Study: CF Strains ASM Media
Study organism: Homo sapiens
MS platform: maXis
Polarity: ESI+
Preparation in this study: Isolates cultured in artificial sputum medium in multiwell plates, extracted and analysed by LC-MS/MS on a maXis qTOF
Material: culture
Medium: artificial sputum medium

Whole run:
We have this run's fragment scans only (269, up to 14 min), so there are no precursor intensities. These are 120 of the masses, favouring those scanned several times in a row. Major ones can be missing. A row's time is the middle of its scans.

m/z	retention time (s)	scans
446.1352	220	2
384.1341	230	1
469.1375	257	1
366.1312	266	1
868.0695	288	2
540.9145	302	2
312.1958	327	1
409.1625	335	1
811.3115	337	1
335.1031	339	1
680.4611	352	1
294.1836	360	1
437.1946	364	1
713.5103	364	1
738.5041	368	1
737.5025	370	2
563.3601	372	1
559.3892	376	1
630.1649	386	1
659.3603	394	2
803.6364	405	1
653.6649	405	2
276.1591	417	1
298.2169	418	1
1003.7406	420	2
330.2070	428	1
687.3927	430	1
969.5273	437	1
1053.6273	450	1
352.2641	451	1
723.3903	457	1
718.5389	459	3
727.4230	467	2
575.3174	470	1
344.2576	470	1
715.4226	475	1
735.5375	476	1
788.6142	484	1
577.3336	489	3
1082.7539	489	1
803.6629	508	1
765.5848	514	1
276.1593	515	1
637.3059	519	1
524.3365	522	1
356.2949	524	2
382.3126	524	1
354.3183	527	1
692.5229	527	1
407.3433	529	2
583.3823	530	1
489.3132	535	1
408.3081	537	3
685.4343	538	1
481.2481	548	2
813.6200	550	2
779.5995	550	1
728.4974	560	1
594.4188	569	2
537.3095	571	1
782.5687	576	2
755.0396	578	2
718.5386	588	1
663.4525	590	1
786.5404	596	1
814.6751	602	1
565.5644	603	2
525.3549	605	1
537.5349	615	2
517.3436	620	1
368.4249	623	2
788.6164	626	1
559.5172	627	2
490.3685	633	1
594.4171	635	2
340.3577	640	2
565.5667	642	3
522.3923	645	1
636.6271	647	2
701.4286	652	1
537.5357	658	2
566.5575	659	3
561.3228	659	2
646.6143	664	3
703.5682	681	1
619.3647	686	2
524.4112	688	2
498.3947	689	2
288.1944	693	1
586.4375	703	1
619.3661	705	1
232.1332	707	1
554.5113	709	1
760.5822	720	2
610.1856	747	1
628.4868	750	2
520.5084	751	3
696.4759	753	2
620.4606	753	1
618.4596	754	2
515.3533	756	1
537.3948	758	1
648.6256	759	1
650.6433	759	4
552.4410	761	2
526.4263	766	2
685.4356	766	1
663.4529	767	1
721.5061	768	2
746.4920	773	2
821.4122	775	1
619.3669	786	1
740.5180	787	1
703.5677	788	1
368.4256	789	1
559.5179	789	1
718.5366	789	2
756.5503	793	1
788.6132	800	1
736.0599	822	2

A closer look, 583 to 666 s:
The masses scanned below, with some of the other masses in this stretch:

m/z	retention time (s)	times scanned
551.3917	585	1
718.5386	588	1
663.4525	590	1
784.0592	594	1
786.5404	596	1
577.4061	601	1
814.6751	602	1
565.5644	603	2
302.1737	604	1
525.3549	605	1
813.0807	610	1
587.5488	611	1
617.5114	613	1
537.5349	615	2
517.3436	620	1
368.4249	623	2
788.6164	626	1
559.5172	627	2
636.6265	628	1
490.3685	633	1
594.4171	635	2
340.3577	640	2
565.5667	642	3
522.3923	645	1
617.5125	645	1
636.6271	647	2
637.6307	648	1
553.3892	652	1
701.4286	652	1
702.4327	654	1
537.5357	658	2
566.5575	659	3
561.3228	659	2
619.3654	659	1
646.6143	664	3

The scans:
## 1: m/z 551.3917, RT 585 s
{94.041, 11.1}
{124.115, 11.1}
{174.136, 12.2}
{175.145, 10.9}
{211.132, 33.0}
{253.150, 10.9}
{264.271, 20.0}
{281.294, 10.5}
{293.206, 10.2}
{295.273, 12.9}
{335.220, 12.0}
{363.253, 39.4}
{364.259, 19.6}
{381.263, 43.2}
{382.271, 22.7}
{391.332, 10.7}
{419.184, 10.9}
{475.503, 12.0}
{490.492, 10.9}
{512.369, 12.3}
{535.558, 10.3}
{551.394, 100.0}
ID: Unassigned.

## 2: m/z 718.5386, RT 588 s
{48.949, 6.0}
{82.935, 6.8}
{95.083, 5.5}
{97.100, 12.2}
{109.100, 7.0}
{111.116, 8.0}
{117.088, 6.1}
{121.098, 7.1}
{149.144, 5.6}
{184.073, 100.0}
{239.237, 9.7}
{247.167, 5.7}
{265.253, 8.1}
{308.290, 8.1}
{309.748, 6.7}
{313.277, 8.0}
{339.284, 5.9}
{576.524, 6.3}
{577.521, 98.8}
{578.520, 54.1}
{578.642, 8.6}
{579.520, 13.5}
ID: Composition C39H77NO8P+; not identified further. Likely class: Glycerophospholipids.
Peak formulas, by exact mass:
97.100: C7H13+
109.100: C8H13+
111.116: C8H15+
184.073: C5H15NO4P+
239.237: C16H31O+
265.253: C18H33O+
577.521: C37H69O4+

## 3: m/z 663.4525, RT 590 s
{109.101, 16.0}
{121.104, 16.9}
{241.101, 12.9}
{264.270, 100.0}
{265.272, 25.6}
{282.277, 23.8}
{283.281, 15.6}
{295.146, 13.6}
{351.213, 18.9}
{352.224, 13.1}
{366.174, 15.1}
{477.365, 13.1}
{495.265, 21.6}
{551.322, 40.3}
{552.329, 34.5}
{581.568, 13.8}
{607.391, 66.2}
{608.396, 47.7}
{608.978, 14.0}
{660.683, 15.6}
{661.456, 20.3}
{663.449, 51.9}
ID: Composition C42H64O4P+; not identified further. This scan alone may not settle the call.

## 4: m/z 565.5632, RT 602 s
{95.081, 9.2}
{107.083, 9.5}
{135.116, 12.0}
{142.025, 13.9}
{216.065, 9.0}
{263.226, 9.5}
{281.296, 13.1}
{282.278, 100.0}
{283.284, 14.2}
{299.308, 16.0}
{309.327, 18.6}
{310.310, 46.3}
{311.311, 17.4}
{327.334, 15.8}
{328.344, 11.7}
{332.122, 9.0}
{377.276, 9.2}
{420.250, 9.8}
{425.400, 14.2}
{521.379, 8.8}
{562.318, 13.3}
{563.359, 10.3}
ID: Tentatively N-[2-(hexadecanoylamino)ethyl]octadecanamide, CCCCCCCCCCCCCCCCCC(=O)NCCNC(=O)CCCCCCCCCCCCCCC or a related isomer (C36H72N2O2, [M+H]+). This scan alone may not settle the call.
Peak formulas, by exact mass:
135.116: C10H15+
281.296: C18H37N2+
282.278: C18H36NO+
299.308: C18H39N2O+
309.327: C20H41N2+
310.310: C20H40NO+

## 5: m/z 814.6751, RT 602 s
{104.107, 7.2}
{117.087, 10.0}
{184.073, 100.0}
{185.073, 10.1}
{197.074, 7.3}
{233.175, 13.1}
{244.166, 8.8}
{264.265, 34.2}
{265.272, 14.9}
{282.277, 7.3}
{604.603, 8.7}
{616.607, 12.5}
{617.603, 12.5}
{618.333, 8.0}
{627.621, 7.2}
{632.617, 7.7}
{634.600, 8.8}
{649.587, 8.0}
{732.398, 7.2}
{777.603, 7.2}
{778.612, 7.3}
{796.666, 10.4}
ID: Mass differences fit H2O to 796.666. Fragments with one fitting formula: 104.107 C5H14NO+.

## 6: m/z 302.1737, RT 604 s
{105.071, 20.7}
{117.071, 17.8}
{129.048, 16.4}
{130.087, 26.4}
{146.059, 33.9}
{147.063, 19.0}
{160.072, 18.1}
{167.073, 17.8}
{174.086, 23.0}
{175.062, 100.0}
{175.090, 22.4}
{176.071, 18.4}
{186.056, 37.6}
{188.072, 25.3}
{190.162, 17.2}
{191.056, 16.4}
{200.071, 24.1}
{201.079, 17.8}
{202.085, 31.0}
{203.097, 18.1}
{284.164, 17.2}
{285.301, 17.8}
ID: Ion formula probably C18H24NO3+. This scan alone may not settle the call.

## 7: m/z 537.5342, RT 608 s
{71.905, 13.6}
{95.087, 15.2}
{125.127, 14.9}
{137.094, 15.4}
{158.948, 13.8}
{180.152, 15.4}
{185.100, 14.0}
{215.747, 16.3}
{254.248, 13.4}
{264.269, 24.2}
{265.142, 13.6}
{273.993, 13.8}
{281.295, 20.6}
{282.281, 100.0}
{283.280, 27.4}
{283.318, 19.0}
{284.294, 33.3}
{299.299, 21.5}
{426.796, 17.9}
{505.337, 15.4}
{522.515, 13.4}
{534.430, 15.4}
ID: Ion formula probably C34H69N2O2+. This scan alone may not settle the call. Some main peaks are unassigned, so the spectrum may be mixed.

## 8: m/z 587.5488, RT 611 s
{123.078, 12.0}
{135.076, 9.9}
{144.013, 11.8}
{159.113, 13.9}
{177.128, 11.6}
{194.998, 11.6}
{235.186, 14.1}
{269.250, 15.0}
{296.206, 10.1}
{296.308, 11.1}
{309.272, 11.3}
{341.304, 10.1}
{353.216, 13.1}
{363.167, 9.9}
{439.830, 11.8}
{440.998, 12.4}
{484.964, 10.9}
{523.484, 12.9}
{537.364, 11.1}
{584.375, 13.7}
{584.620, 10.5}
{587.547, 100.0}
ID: Ion formula probably C36H72N2NaO2+. This ion alone may not settle the call.

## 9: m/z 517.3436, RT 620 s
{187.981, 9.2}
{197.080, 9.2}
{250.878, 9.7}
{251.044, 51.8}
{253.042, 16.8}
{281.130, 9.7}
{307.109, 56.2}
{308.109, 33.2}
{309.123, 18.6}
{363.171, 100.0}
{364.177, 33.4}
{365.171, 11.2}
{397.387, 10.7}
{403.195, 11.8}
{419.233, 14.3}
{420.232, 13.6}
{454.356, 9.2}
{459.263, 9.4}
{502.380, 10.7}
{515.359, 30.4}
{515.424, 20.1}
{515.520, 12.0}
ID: Composition C31H50O4P+; not identified further. This scan alone may not settle the call.

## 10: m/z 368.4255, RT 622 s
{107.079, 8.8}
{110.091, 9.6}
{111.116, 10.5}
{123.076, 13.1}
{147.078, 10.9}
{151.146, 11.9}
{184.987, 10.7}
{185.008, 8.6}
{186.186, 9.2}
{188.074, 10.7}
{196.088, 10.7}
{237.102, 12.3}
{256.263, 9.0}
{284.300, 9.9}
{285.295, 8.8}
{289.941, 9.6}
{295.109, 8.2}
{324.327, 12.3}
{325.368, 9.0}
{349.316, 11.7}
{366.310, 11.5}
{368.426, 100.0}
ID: Ion formula probably C25H54N+. Some main peaks are unassigned, so the spectrum may be mixed.

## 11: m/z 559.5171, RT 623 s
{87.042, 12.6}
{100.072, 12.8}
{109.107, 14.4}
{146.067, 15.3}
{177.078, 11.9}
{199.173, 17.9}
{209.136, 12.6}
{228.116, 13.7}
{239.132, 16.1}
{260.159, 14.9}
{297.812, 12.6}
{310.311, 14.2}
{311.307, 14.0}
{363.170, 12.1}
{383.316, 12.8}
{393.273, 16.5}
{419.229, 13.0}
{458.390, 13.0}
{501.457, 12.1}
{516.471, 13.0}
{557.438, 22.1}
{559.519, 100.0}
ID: Ion formula probably C34H68N2NaO2+. This ion alone may not settle the call.

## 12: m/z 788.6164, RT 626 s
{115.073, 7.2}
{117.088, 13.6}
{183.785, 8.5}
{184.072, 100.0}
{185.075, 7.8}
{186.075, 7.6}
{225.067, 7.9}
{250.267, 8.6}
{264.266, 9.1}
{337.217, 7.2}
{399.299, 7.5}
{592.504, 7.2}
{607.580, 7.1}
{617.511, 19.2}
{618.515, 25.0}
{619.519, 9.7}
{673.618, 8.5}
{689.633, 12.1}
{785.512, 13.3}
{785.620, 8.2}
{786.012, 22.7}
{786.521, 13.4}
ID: phosphatidylcholine; PC 36:1; C44H86NO8P; [M+H]+. Only the total of carbons and double bonds is known.
Peak formulas, by exact mass:
184.072: C5H15NO4P+
225.067: C11H14O3P+
337.217: C23H29O2+
592.504: C33H71NO5P+
607.580: C43H75O+

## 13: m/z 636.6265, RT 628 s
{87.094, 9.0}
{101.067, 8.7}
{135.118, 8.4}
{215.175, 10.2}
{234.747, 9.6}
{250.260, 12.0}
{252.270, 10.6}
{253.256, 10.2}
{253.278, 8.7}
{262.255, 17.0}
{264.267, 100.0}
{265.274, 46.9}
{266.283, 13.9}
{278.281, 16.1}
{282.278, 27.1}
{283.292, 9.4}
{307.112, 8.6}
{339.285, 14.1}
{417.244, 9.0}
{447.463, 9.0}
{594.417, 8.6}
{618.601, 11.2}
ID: The fragments point to ceramide: Cer 18:1;O2/23:0, C41H81NO3, [M+H]+. Double-bond positions are not determined.
Peak formulas, by exact mass:
252.270: C17H34N+
262.255: C18H32N+
264.267: C18H34N+
266.283: C18H36N+
282.278: C18H36NO+

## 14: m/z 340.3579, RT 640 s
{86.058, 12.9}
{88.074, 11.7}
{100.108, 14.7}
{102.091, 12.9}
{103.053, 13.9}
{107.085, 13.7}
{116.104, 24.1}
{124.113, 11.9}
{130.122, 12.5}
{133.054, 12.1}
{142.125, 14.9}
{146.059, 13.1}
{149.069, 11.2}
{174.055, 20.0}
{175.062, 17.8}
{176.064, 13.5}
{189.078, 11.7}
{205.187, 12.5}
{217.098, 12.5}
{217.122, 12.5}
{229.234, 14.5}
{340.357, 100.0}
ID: Ion formula probably C22H46NO+. This scan alone may not settle the call. Some main peaks are unassigned, so the spectrum may be mixed.

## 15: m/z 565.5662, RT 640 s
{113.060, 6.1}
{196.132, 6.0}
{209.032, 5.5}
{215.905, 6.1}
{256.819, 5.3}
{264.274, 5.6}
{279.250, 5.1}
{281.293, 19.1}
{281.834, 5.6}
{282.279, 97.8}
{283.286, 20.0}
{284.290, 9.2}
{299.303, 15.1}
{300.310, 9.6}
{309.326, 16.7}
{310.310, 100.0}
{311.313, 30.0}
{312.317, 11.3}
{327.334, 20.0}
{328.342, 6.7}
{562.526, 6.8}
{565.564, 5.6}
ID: [M+H]+ of C36H72N2O2; probably N-[2-(hexadecanoylamino)ethyl]octadecanamide, CCCCCCCCCCCCCCCCCC(=O)NCCNC(=O)CCCCCCCCCCCCCCC or a near isomer.
Peak formulas, by exact mass:
113.060: C6H9O2+
196.132: C11H18NO2+
282.279: C18H36NO+
299.303: C18H39N2O+
309.326: C20H41N2+
310.310: C20H40NO+
327.334: C20H43N2O+
565.564: C36H73N2O2+ precursor

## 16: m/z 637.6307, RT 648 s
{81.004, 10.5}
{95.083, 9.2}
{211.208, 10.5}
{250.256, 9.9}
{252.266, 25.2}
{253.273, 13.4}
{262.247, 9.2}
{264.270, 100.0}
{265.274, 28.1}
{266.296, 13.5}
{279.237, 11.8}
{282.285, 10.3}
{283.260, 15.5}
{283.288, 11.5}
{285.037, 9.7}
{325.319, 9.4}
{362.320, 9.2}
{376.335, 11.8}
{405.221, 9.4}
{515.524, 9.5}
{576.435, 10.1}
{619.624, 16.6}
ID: Ion formula probably C41H82NO3+. What was isolated is the M+1 isotope of that ion.

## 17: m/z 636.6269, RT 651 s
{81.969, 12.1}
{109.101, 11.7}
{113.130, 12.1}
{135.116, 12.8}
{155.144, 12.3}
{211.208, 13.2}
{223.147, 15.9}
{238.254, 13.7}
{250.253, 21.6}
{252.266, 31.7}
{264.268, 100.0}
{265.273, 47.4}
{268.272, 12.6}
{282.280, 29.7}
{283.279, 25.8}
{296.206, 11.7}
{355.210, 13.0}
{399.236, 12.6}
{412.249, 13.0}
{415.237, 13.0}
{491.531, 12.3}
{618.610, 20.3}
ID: Level 3: Cer 18:1;O2/23:0 | C41H81NO3 | [M+H]+.
Peak formulas, by exact mass:
109.101: C8H13+
135.116: C10H15+
155.144: C10H19O+
238.254: C16H32N+
250.253: C17H32N+
264.268: C18H34N+
282.280: C18H36NO+

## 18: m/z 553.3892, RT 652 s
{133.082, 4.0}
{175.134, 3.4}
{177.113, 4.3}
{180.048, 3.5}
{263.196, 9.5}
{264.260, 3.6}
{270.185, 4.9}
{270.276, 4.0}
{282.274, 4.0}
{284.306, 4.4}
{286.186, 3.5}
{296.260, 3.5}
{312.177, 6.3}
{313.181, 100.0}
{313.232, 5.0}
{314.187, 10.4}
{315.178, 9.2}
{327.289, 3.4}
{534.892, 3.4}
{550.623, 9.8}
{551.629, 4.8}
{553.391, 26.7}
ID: Tentatively vitamin e succinate, Cc1c(C)c2c(c(C)c1OC(=O)CCC(=O)O)CCC(C)(CCCC(C)CCCC(C)CCCC(C)C)O2 or a related isomer (C33H54O5, [M+Na]+). This scan alone may not settle the call.
Peak formulas, by exact mass:
263.196: C15H28NaO2+
313.181: C20H25O3+
553.391: C33H54NaO5+ precursor

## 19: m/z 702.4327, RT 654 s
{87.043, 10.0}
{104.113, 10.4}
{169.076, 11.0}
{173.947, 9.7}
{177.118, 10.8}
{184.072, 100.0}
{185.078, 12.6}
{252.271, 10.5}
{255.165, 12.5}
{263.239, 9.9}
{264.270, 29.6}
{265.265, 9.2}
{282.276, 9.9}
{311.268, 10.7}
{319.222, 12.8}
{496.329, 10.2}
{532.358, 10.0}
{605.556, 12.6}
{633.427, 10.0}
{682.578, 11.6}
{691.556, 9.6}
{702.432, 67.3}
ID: A weak lead: PS 30:3, C36H64NO10P, [M+H]+. This scan alone may not settle the call.
Peak formulas, by exact mass:
87.043: C4H7O2+
184.072: C5H15NO4P+
264.270: C18H34N+
496.329: C27H46NO7+
532.358: C24H55NO9P+
702.432: C36H65NO10P+ precursor

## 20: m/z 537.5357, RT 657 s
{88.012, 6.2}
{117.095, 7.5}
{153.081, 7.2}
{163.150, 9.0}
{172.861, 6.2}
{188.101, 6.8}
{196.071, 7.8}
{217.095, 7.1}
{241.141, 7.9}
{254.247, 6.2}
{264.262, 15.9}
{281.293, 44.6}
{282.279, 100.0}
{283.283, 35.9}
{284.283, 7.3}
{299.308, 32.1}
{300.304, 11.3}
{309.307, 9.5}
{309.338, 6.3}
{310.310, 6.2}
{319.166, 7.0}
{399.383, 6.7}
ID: C34H69N2O2+; most likely C34H68N2O2 as [M+H]+. No structure assigned.
Structure candidates for C34H68N2O2 [M+H]+, most likely first:
0.20 N-[2-(hexadecanoylamino)ethyl]hexadecanamide, CCCCCCCCCCCCCCCC(=O)NCCNC(=O)CCCCCCCCCCCCCCC
0.80 something else
Peak formulas, by exact mass:
254.247: C16H32NO+
281.293: C18H37N2+
282.279: C18H36NO+
299.308: C18H39N2O+
310.310: C20H40NO+

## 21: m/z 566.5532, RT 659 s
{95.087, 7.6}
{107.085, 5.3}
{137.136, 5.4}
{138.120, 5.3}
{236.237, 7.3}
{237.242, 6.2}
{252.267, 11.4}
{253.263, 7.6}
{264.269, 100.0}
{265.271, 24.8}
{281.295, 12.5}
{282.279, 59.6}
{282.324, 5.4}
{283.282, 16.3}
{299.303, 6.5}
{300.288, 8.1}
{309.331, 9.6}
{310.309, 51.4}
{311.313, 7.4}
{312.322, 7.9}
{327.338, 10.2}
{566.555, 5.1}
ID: Cer 18:1;O2/18:0, C36H71NO3, [M+H]+; ceramide by its class-specific fragments.
Peak formulas, by exact mass:
95.087: C7H11+
107.085: C8H11+
236.237: C16H30N+
252.267: C17H34N+
264.269: C18H34N+
282.279: C18H36NO+
300.288: C18H38NO2+
310.309: C20H40NO+
566.555: C36H72NO3+ precursor

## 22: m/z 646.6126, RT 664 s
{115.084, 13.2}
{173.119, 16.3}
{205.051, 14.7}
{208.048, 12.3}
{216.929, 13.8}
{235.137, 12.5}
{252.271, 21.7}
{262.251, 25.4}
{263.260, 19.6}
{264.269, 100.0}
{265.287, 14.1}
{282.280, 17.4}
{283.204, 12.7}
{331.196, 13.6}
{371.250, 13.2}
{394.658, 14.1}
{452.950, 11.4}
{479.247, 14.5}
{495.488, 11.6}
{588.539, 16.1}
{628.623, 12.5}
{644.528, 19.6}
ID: The fragments point to ceramide: Cer 18:1;O2/24:2, C42H79NO3, [M+H]+. Double-bond positions are not determined.
Peak formulas, by exact mass:
252.271: C17H34N+
262.251: C18H32N+
264.269: C18H34N+
282.280: C18H36NO+
283.204: C20H27O+
588.539: C38H70NO3+ loss of C4H10

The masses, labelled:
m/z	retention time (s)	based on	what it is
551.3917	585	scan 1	not assigned
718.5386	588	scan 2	C39H77NO8P+
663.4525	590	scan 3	probably C42H64O4P+
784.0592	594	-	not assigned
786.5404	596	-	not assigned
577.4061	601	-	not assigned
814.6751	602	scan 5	not assigned
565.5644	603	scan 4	tentatively N-[2-(hexadecanoylamino)ethyl]octadecanamide or an isomer, C36H72N2O2 [M+H]+, usually a lab contaminant
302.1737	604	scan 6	tentatively C18H24NO3+
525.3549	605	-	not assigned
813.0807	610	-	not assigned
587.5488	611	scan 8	tentatively C36H72N2NaO2+
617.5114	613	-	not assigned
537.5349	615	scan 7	tentatively C34H69N2O2+ (the spectrum may be mixed)
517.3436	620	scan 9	probably C31H50O4P+
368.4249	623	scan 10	tentatively C25H54N+ (the spectrum may be mixed)
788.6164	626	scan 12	PC 36:1, C44H86NO8P [M+H]+
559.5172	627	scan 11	tentatively C34H68N2NaO2+
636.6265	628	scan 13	Cer 18:1;O2/23:0, C41H81NO3 [M+H]+
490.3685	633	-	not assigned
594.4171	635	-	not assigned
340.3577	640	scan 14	tentatively C22H46NO+ (the spectrum may be mixed)
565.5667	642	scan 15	likely N-[2-(hexadecanoylamino)ethyl]octadecanamide or an isomer, C36H72N2O2 [M+H]+, usually a lab contaminant
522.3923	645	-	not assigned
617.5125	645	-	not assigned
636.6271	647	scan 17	Cer 18:1;O2/23:0, C41H81NO3 [M+H]+
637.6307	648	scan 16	perhaps an isotope peak of C41H82NO3+
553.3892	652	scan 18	tentatively vitamin e succinate or an isomer, C33H54O5 [M+Na]+
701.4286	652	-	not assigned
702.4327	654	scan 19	tentatively PS 30:3, C36H64NO10P [M+H]+
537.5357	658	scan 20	probably C34H68N2O2 [M+H]+
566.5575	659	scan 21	Cer 18:1;O2/18:0, C36H71NO3 [M+H]+
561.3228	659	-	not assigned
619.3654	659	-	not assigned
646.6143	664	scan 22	Cer 18:1;O2/24:2, C42H79NO3 [M+H]+